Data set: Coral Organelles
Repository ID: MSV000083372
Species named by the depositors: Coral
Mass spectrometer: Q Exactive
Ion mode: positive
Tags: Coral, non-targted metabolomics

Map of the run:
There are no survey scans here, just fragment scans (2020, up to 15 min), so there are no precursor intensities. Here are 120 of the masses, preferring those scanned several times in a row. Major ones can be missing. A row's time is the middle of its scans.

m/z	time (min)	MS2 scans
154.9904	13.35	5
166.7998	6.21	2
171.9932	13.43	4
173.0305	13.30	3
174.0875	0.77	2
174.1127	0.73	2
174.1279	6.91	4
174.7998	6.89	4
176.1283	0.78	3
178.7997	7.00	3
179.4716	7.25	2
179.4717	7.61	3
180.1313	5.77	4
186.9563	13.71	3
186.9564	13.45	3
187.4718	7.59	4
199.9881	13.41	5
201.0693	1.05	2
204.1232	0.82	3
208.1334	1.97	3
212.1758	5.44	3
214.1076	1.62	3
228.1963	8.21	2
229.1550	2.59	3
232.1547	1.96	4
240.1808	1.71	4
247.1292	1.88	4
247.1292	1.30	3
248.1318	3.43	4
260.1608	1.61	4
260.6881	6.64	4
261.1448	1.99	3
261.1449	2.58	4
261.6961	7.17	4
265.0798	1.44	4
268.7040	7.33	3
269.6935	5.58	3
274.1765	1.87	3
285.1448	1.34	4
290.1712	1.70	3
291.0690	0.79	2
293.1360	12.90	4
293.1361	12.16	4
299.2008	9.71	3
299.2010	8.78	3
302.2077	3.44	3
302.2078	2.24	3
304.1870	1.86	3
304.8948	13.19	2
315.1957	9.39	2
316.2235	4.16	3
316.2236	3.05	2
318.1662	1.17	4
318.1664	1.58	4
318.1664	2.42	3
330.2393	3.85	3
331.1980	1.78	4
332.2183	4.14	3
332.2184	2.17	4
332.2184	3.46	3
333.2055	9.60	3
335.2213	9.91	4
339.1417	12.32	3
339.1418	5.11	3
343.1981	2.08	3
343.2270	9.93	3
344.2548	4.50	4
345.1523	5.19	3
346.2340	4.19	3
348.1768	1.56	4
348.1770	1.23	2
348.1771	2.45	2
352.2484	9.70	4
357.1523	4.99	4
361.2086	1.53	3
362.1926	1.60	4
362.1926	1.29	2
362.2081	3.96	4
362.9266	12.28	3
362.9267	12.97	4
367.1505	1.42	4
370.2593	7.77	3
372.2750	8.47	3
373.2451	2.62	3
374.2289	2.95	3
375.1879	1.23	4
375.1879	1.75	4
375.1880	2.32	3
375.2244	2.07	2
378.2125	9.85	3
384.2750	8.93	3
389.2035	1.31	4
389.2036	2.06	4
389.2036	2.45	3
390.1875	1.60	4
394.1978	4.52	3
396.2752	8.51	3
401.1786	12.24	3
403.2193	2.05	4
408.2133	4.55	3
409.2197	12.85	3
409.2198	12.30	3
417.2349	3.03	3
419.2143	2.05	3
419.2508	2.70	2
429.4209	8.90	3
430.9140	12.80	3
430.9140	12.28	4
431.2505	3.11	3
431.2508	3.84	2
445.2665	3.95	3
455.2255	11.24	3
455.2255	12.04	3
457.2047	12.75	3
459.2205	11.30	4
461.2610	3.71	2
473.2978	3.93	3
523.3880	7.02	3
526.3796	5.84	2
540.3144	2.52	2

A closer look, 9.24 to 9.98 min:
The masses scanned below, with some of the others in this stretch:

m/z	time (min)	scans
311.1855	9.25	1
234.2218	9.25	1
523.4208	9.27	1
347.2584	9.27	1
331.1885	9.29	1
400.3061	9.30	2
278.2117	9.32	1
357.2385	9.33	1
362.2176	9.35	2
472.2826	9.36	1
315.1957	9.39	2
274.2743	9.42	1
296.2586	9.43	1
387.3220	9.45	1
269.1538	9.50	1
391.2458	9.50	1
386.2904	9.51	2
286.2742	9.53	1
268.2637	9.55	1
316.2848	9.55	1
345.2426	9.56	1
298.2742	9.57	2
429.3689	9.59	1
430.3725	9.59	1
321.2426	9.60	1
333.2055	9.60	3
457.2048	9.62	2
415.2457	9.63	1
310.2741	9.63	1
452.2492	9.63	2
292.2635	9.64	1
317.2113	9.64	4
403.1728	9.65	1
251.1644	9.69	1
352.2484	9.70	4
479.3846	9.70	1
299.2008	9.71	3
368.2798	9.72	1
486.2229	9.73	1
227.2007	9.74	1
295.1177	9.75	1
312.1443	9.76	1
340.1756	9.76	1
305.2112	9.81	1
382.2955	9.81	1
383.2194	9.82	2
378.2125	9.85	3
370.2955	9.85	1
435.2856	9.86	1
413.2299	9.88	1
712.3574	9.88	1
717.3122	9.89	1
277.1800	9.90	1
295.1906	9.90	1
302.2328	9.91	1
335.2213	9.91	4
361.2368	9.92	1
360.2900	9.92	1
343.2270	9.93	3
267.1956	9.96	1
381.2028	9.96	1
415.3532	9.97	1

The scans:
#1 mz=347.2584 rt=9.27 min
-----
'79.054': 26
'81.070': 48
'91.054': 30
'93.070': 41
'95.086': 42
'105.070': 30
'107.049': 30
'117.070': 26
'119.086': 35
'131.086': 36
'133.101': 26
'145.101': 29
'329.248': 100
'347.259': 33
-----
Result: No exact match. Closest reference: 8-[3-oxo-2-[(E)-pent-2-enyl]cyclopenten-1-yl]octanoic acid, CCC=CCC1=C(CCCCCCCC(=O)O)CCC1=O ([M+H]+ 293.2111), shifted by +54.0470 (+C4H6). That gives C22H34O3 ([M+H]+). The formula is firmer than the structure.
Peak formulas, by exact mass:
  347.259: C22H35O3+ (precursor)
  329.248: C22H33O2+ loss of H2O
  145.101: C11H13+
  133.101: C10H13+
  131.086: C10H11+
  119.086: C9H11+
  117.070: C9H9+
  107.049: C7H7O+
  105.070: C8H9+
  95.086: C7H11+
  93.070: C7H9+
  91.054: C7H7+
  81.070: C6H9+
  79.054: C6H7+

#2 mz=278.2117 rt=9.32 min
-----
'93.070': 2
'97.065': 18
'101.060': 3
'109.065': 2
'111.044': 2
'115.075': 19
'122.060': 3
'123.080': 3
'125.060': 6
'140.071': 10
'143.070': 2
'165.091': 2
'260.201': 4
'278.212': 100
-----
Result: Composition C17H28NO2+; not identified further. (p = 0.93).
Peak formulas, by exact mass:
  278.212: C17H28NO2+ (precursor)
  260.201: C17H26NO+ loss of H2O
  165.091: C10H13O2+
  140.071: C7H10NO2+
  125.060: C7H9O2+
  123.080: C8H11O+
  122.060: C7H8NO+
  115.075: C6H11O2+
  111.044: C6H7O2+
  109.065: C7H9O+
  101.060: C5H9O2+
  97.065: C6H9O+
  93.070: C7H9+

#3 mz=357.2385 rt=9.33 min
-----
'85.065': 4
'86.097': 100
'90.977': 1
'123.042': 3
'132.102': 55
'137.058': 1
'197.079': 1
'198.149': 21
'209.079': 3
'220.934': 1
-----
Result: C18H33N2O5+; most likely C18H32N2O5 as [M+H]+. No structure assigned. (p = 0.99). Likely class: Carboxylic acids and derivatives.
Peak formulas, by exact mass:
  198.149: C11H20NO2+
  132.102: C6H14NO2+
  86.097: C5H12N+
  85.065: C5H9O+

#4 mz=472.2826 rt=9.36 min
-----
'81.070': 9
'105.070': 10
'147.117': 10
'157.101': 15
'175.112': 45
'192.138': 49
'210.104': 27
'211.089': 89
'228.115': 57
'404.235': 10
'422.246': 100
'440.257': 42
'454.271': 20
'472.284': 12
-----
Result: Best formula C24H42NO6P as [M+H]+; not identified further.
Peak formulas, by exact mass:
  472.284: C24H43NO6P+ (precursor)
  454.271: C24H41NO5P+ loss of H2O
  440.257: C23H39NO5P+ loss of CH4O
  422.246: C23H37NO4P+
  404.235: C23H35NO3P+
  192.138: C12H18NO+
  175.112: C12H15O+
  157.101: C12H13+
  147.117: C11H15+
  105.070: C8H9+
  81.070: C6H9+

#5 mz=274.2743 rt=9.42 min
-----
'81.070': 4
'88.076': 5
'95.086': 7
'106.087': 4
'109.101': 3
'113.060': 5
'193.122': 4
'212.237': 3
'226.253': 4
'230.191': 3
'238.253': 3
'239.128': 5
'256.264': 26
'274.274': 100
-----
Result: Composition C16H36NO2+; not identified further. (p = 1.00).
Ranked candidates for C16H32O2 [M+NH4]+:
  Palmitic acid, CCCCCCCCCCCCCCCC(=O)O (0.27)
  none of these (0.73)
Peak formulas, by exact mass:
  274.274: C16H36NO2+ (precursor)
  256.264: C16H34NO+ loss of H2O
  238.253: C16H32N+ loss of 2 H2O
  226.253: C15H32N+ loss of CH4O2
  212.237: C14H30N+ loss of C2H6O2
  109.101: C8H13+
  106.087: C4H12NO2+
  95.086: C7H11+
  88.076: C4H10NO+
  81.070: C6H9+

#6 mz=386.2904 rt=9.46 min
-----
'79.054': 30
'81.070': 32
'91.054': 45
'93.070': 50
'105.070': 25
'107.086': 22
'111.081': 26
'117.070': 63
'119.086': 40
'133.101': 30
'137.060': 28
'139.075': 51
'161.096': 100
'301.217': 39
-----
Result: Composition C21H40NO5+; not identified further. (p = 1.00). Likely class: Fatty Acyls.
Peak formulas, by exact mass:
  301.217: C20H29O2+
  161.096: C11H13O+
  139.075: C8H11O2+
  137.060: C8H9O2+
  133.101: C10H13+
  119.086: C9H11+
  117.070: C9H9+
  111.081: C7H11O+
  107.086: C8H11+
  105.070: C8H9+
  93.070: C7H9+
  91.054: C7H7+
  81.070: C6H9+
  79.054: C6H7+

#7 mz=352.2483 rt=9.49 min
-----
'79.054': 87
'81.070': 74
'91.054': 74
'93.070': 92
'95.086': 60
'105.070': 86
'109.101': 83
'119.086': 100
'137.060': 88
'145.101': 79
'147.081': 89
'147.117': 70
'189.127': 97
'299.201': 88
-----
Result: C20H34NO4+; most likely C20H30O4 as [M+NH4]+. No structure assigned. (p = 0.93).
Peak formulas, by exact mass:
  299.201: C20H27O2+ loss of 2 H2O + NH3
  189.127: C13H17O+
  147.117: C11H15+
  147.081: C10H11O+
  145.101: C11H13+
  137.060: C8H9O2+
  119.086: C9H11+
  109.101: C8H13+
  105.070: C8H9+
  95.086: C7H11+
  93.070: C7H9+
  91.054: C7H7+
  81.070: C6H9+
  79.054: C6H7+

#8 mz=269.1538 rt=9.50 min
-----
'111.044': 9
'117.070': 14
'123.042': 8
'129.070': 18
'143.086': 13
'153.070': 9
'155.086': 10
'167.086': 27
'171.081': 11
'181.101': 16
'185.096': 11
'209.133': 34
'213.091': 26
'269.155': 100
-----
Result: Composition C18H21O2+; not identified further. (p = 0.98).
Peak formulas, by exact mass:
  269.155: C18H21O2+ (precursor)
  213.091: C14H13O2+ loss of C4H8
  209.133: C16H17+ loss of C2H4O2
  185.096: C13H13O+ loss of C5H8O
  181.101: C14H13+ loss of C4H8O2
  171.081: C12H11O+ loss of C6H10O
  167.086: C13H11+
  155.086: C12H11+
  153.070: C12H9+
  143.086: C11H11+
  129.070: C10H9+
  117.070: C9H9+
  111.044: C6H7O2+

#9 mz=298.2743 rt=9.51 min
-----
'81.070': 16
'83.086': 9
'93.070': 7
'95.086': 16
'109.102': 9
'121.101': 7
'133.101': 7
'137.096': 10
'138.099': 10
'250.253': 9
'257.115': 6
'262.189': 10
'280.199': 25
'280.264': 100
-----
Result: Composition C18H36NO2+; not identified further. (p = 1.00).
Peak formulas, by exact mass:
  280.264: C18H34NO+ loss of H2O
  250.253: C17H32N+ loss of CH4O2
  137.096: C9H13O+
  133.101: C10H13+
  121.101: C9H13+
  109.102: C8H13+
  95.086: C7H11+
  93.070: C7H9+
  83.086: C6H11+
  81.070: C6H9+

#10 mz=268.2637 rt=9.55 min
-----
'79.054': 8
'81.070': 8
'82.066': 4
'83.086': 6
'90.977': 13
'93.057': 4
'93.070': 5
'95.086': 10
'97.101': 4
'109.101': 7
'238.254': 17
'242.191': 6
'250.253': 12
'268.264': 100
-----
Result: Composition C17H34NO+; not identified further. (p = 0.99).
Peak formulas, by exact mass:
  268.264: C17H34NO+ (precursor)
  250.253: C17H32N+ loss of H2O
  238.254: C16H32N+ loss of CH2O
  109.101: C8H13+
  97.101: C7H13+
  95.086: C7H11+
  93.070: C7H9+
  83.086: C6H11+
  82.066: C5H8N+
  81.070: C6H9+
  79.054: C6H7+

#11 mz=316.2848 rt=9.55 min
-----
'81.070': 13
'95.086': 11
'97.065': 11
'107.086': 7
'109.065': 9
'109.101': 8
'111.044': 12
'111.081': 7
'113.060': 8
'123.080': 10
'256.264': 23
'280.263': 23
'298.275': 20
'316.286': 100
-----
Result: Composition C18H38NO3+; not identified further. (p = 0.97).
Peak formulas, by exact mass:
  316.286: C18H38NO3+ (precursor)
  298.275: C18H36NO2+ loss of H2O
  280.263: C18H34NO+ loss of 2 H2O
  256.264: C16H34NO+ loss of C2H4O2
  123.080: C8H11O+
  113.060: C6H9O2+
  111.081: C7H11O+
  111.044: C6H7O2+
  109.101: C8H13+
  109.065: C7H9O+
  107.086: C8H11+
  97.065: C6H9O+
  95.086: C7H11+
  81.070: C6H9+

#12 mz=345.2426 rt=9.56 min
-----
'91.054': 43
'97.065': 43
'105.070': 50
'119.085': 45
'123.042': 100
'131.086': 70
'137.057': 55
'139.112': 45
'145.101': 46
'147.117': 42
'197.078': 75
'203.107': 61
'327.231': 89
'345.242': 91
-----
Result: Composition C22H33O3+; not identified further. (p = 1.00).
Peak formulas, by exact mass:
  345.242: C22H33O3+ (precursor)
  327.231: C22H31O2+ loss of H2O
  203.107: C13H15O2+
  147.117: C11H15+
  145.101: C11H13+
  139.112: C9H15O+
  131.086: C10H11+
  119.085: C9H11+
  105.070: C8H9+
  97.065: C6H9O+
  91.054: C7H7+

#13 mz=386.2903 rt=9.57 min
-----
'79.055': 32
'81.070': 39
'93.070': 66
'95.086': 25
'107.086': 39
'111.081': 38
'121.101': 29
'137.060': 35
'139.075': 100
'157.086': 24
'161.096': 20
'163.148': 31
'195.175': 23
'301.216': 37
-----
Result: Composition C21H40NO5+; not identified further. (p = 1.00). Likely class: Fatty Acyls.
Peak formulas, by exact mass:
  301.216: C20H29O2+
  195.175: C13H23O+
  163.148: C12H19+
  161.096: C11H13O+
  157.086: C8H13O3+
  139.075: C8H11O2+
  137.060: C8H9O2+
  121.101: C9H13+
  111.081: C7H11O+
  107.086: C8H11+
  95.086: C7H11+
  93.070: C7H9+
  81.070: C6H9+
  79.055: C6H7+

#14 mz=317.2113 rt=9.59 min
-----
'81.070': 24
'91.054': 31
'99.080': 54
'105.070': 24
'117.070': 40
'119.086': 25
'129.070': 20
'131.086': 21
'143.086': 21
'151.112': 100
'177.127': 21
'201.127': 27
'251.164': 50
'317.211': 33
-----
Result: Composition C20H29O3+; not identified further. (p = 1.00).
Peak formulas, by exact mass:
  317.211: C20H29O3+ (precursor)
  251.164: C15H23O3+ loss of C5H6
  201.127: C14H17O+
  177.127: C12H17O+
  151.112: C10H15O+
  143.086: C11H11+
  131.086: C10H11+
  129.070: C10H9+
  119.086: C9H11+
  117.070: C9H9+
  105.070: C8H9+
  99.080: C6H11O+
  91.054: C7H7+
  81.070: C6H9+

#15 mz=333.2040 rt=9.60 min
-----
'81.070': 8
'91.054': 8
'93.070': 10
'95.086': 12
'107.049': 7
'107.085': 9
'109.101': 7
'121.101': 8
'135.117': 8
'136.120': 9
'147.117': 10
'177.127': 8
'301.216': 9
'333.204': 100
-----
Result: Tentative composition C18H30NaO4+. This spectrum alone may not be enough to confirm it. (p = 0.73).
Peak formulas, by exact mass:
  333.204: C18H30NaO4+ (precursor)
  177.127: C12H17O+
  147.117: C11H15+
  135.117: C10H15+
  121.101: C9H13+
  109.101: C8H13+
  107.085: C8H11+
  107.049: C7H7O+
  95.086: C7H11+
  93.070: C7H9+
  91.054: C7H7+
  81.070: C6H9+

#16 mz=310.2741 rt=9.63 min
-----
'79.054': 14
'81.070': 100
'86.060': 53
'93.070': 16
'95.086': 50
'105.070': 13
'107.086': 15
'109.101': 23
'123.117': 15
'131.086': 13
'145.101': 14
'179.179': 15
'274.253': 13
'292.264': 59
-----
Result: Composition C19H36NO2+; not identified further. (p = 1.00).
Peak formulas, by exact mass:
  292.264: C19H34NO+ loss of H2O
  274.253: C19H32N+ loss of 2 H2O
  179.179: C13H23+
  145.101: C11H13+
  131.086: C10H11+
  123.117: C9H15+
  109.101: C8H13+
  107.086: C8H11+
  105.070: C8H9+
  95.086: C7H11+
  93.070: C7H9+
  86.060: C4H8NO+
  81.070: C6H9+
  79.054: C6H7+

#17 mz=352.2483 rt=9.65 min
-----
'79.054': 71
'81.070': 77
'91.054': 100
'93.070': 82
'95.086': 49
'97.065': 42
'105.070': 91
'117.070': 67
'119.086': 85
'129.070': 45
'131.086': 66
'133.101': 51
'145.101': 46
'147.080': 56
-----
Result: C20H34NO4+; most likely C20H30O4 as [M+NH4]+. No structure assigned. (p = 0.97).
Peak formulas, by exact mass:
  147.080: C10H11O+
  145.101: C11H13+
  133.101: C10H13+
  131.086: C10H11+
  129.070: C10H9+
  119.086: C9H11+
  117.070: C9H9+
  105.070: C8H9+
  97.065: C6H9O+
  95.086: C7H11+
  93.070: C7H9+
  91.054: C7H7+
  81.070: C6H9+
  79.054: C6H7+

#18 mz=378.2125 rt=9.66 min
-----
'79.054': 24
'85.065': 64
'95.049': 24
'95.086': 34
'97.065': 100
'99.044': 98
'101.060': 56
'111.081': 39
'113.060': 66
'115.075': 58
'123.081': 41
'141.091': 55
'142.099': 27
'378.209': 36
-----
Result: Composition C17H32NO8+; not identified further. (p = 0.95).
Ranked candidates for C17H28O8 [M+NH4]+:
  C(OCC(COCC1CO1)(COCC1CO1)COCC1CO1)C1CO1 (0.25)
  none of these (0.75)
Peak formulas, by exact mass:
  378.209: C17H32NO8+ (precursor)
  141.091: C8H13O2+
  123.081: C8H11O+
  115.075: C6H11O2+
  113.060: C6H9O2+
  111.081: C7H11O+
  101.060: C5H9O2+
  99.044: C5H7O2+
  97.065: C6H9O+
  95.086: C7H11+
  95.049: C6H7O+
  85.065: C5H9O+
  79.054: C6H7+

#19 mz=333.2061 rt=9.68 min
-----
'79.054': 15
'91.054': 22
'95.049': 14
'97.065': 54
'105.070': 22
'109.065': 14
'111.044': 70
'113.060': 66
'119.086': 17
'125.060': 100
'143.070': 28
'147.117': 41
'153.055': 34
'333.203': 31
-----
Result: C20H29O4+; most likely C20H28O4 as [M+H]+. No structure assigned. (p = 0.76).
Peak formulas, by exact mass:
  333.203: C20H29O4+ (precursor)
  153.055: C8H9O3+
  147.117: C11H15+
  143.070: C7H11O3+
  125.060: C7H9O2+
  119.086: C9H11+
  113.060: C6H9O2+
  111.044: C6H7O2+
  109.065: C7H9O+
  105.070: C8H9+
  97.065: C6H9O+
  95.049: C6H7O+
  91.054: C7H7+
  79.054: C6H7+

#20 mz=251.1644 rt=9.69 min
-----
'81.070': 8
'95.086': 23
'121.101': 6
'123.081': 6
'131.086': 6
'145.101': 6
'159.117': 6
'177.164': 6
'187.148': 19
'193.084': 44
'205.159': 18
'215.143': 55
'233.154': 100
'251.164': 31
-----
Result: C15H23O3+; most likely C15H22O3 as [M+H]+. No structure assigned. (p = 0.96). Likely class: Prenol lipids.
Peak formulas, by exact mass:
  251.164: C15H23O3+ (precursor)
  233.154: C15H21O2+ loss of H2O
  215.143: C15H19O+ loss of 2 H2O
  205.159: C14H21O+ loss of CH2O2
  187.148: C14H19+ loss of CH2O2 + H2O
  177.164: C13H21+ loss of C2H2O3
  159.117: C12H15+ loss of C3H8O3
  145.101: C11H13+
  131.086: C10H11+
  123.081: C8H11O+
  121.101: C9H13+
  95.086: C7H11+
  81.070: C6H9+

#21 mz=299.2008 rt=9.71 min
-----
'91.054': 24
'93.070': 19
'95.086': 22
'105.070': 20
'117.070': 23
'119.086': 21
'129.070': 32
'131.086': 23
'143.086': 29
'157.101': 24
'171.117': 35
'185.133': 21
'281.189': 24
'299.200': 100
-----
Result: Composition C20H27O2+; not identified further. (p = 1.00).
Peak formulas, by exact mass:
  299.200: C20H27O2+ (precursor)
  281.189: C20H25O+ loss of H2O
  185.133: C14H17+
  171.117: C13H15+
  157.101: C12H13+
  143.086: C11H11+
  131.086: C10H11+
  129.070: C10H9+
  119.086: C9H11+
  117.070: C9H9+
  105.070: C8H9+
  95.086: C7H11+
  93.070: C7H9+
  91.054: C7H7+

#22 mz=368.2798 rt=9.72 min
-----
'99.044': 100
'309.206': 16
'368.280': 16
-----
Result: Composition C21H38NO4+; not identified further. (p = 0.99).
Peak formulas, by exact mass:
  368.280: C21H38NO4+ (precursor)
  309.206: C18H29O4+ loss of C3H9N
  99.044: C5H7O2+

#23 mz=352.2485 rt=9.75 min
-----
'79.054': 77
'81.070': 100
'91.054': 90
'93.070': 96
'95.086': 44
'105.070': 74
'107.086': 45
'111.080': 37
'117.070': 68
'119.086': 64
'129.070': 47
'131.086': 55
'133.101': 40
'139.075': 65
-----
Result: C20H34NO4+; most likely C20H30O4 as [M+NH4]+. No structure assigned. (p = 0.98).
Peak formulas, by exact mass:
  139.075: C8H11O2+
  133.101: C10H13+
  131.086: C10H11+
  129.070: C10H9+
  119.086: C9H11+
  117.070: C9H9+
  111.080: C7H11O+
  107.086: C8H11+
  105.070: C8H9+
  95.086: C7H11+
  93.070: C7H9+
  91.054: C7H7+
  81.070: C6H9+
  79.054: C6H7+

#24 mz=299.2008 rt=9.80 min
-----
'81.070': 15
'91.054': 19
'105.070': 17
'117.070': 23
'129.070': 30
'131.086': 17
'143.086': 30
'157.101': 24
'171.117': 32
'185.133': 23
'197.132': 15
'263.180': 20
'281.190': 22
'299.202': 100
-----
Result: Composition C20H27O2+; not identified further. (p = 1.00).
Peak formulas, by exact mass:
  299.202: C20H27O2+ (precursor)
  281.190: C20H25O+ loss of H2O
  263.180: C20H23+ loss of 2 H2O
  197.132: C15H17+
  185.133: C14H17+
  171.117: C13H15+
  157.101: C12H13+
  143.086: C11H11+
  131.086: C10H11+
  129.070: C10H9+
  117.070: C9H9+
  105.070: C8H9+
  91.054: C7H7+
  81.070: C6H9+

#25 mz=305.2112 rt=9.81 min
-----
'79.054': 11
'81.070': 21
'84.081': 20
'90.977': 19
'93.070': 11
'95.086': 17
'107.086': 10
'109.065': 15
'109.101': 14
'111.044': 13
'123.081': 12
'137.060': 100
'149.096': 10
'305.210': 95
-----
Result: The ion is best explained as C19H29O3+.
Peak formulas, by exact mass:
  305.210: C19H29O3+ (precursor)
  149.096: C10H13O+
  137.060: C8H9O2+
  123.081: C8H11O+
  111.044: C6H7O2+
  109.101: C8H13+
  109.065: C7H9O+
  107.086: C8H11+
  95.086: C7H11+
  93.070: C7H9+
  81.070: C6H9+
  79.054: C6H7+

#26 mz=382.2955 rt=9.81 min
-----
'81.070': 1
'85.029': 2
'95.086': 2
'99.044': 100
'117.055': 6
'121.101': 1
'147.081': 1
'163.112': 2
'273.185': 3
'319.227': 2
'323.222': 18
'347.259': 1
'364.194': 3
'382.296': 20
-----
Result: Composition C22H40NO4+; not identified further. (p = 1.00).
Peak formulas, by exact mass:
  382.296: C22H40NO4+ (precursor)
  323.222: C19H31O4+ loss of C3H9N
  117.055: C5H9O3+
  99.044: C5H7O2+

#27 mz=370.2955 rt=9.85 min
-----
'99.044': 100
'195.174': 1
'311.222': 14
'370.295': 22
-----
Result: Composition C21H40NO4+; not identified further. (p = 1.00).
Peak formulas, by exact mass:
  370.295: C21H40NO4+ (precursor)
  311.222: C18H31O4+ loss of C3H9N
  99.044: C5H7O2+

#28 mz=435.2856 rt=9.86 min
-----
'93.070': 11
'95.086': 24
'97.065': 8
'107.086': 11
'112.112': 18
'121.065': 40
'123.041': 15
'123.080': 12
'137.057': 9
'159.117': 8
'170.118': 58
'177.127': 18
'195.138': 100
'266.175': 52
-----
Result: Formula candidates: C24H39N2O5+ 0.60. Under C24H39N2O5+: fragment formulas: 266.175 C15H24NO3+, 195.138 C12H19O2+, 177.127 C12H17O+, 170.118 C9H16NO2+, 159.117 C12H15+, 123.080 C8H11O+, 121.065 C8H9O+, 112.112 C7H14N+, 107.086 C8H11+, 97.065 C6H9O+, 95.086 C7H11+, 93.070 C7H9+.

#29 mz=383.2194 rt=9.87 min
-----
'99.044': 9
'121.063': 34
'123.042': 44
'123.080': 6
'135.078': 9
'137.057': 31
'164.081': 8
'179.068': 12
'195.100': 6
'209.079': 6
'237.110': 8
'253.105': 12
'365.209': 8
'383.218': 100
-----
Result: C22H32NaO4+; most likely C22H32O4 as [M+Na]+. No structure assigned. (p = 0.78).
Peak formulas, by exact mass:
  383.218: C22H32NaO4+ (precursor)
  365.209: C22H30NaO3+ loss of H2O
  237.110: C11H18NaO4+
  209.079: C9H14NaO4+
  195.100: C9H16NaO3+
  179.068: C8H12NaO3+
  137.057: C6H10NaO2+
  135.078: C7H12NaO+
  123.080: C8H11O+
  123.042: C5H8NaO2+
  121.063: C6H10NaO+
  99.044: C5H7O2+

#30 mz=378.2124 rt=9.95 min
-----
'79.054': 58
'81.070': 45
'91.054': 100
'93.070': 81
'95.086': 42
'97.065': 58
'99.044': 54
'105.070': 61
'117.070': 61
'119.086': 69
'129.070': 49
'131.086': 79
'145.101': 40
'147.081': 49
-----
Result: Tentative composition C17H32NO8+. This scan alone may not settle the call. (p = 0.85).
Peak formulas, by exact mass:
  147.081: C10H11O+
  145.101: C11H13+
  131.086: C10H11+
  129.070: C10H9+
  119.086: C9H11+
  117.070: C9H9+
  105.070: C8H9+
  99.044: C5H7O2+
  97.065: C6H9O+
  95.086: C7H11+
  93.070: C7H9+
  91.054: C7H7+
  81.070: C6H9+
  79.054: C6H7+

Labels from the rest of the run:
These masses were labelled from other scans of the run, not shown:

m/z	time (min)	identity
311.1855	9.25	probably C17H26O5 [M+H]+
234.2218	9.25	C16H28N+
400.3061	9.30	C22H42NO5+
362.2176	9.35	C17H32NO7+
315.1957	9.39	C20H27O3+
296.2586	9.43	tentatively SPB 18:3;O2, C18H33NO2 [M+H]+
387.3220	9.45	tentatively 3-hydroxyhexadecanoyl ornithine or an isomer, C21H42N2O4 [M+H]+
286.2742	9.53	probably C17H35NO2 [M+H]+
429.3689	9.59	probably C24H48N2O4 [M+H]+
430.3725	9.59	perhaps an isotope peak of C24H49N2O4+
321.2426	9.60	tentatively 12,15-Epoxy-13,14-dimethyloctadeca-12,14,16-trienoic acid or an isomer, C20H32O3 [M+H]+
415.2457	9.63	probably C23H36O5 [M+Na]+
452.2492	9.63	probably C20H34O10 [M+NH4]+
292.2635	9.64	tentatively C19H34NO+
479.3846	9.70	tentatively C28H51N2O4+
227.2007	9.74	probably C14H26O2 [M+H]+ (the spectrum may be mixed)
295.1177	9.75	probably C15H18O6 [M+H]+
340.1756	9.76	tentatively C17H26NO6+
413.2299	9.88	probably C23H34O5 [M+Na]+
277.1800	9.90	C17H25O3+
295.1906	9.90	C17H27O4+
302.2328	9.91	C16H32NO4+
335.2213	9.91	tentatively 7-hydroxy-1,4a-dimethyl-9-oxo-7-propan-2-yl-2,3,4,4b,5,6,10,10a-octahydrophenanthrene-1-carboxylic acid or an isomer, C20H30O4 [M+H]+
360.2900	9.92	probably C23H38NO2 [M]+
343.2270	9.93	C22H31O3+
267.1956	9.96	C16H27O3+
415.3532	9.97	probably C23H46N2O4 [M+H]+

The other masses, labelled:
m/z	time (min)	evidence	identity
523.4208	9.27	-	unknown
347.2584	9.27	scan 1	probably C22H34O3 [M+H]+
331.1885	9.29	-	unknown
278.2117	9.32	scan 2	C17H28NO2+
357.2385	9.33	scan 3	probably C18H32N2O5 [M+H]+
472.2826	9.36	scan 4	probably C24H42NO6P [M+H]+
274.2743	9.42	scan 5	C16H36NO2+
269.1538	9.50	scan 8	C18H21O2+
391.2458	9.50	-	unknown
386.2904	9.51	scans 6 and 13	C21H40NO5+
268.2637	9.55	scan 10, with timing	probably [M+H-H2O]+ of the molecule that gives 286.2742 (C17H35NO2)
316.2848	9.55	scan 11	C18H38NO3+
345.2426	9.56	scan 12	C22H33O3+
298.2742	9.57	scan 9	C18H36NO2+
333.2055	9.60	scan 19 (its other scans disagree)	probably C20H28O4 [M+H]+
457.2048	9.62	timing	probably [M+Na]+ of the molecule that gives 452.2492 (C20H34O10)
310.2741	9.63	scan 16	C19H36NO2+
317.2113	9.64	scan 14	C20H29O3+
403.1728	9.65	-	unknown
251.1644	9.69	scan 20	probably C15H22O3 [M+H]+
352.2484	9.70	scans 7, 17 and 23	probably C20H30O4 [M+NH4]+
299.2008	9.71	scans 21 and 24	C20H27O2+
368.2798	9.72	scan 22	C21H38NO4+
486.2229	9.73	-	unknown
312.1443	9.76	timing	probably [M+NH4]+ of the molecule that gives 295.1177 (C15H18O6)
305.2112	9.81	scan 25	C19H29O3+
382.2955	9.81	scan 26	C22H40NO4+
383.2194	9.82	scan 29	probably C22H32O4 [M+Na]+
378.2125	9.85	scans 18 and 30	C17H32NO8+
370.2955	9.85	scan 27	C21H40NO4+
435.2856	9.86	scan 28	unknown
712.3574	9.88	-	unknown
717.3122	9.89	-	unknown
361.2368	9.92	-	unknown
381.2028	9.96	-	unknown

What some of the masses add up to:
- At 9.53 min, 2 masses probably come from one molecule, C17H35NO2: 286.2742 [M+H]+ and 268.2637 [M+H-H2O]+.
- At 9.63 min, 2 masses probably come from one molecule, C20H34O10: 452.2492 [M+NH4]+ and 457.2048 [M+Na]+.
- At 9.75 min, 2 masses probably come from one molecule, C15H18O6: 295.1177 [M+H]+ and 312.1443 [M+NH4]+.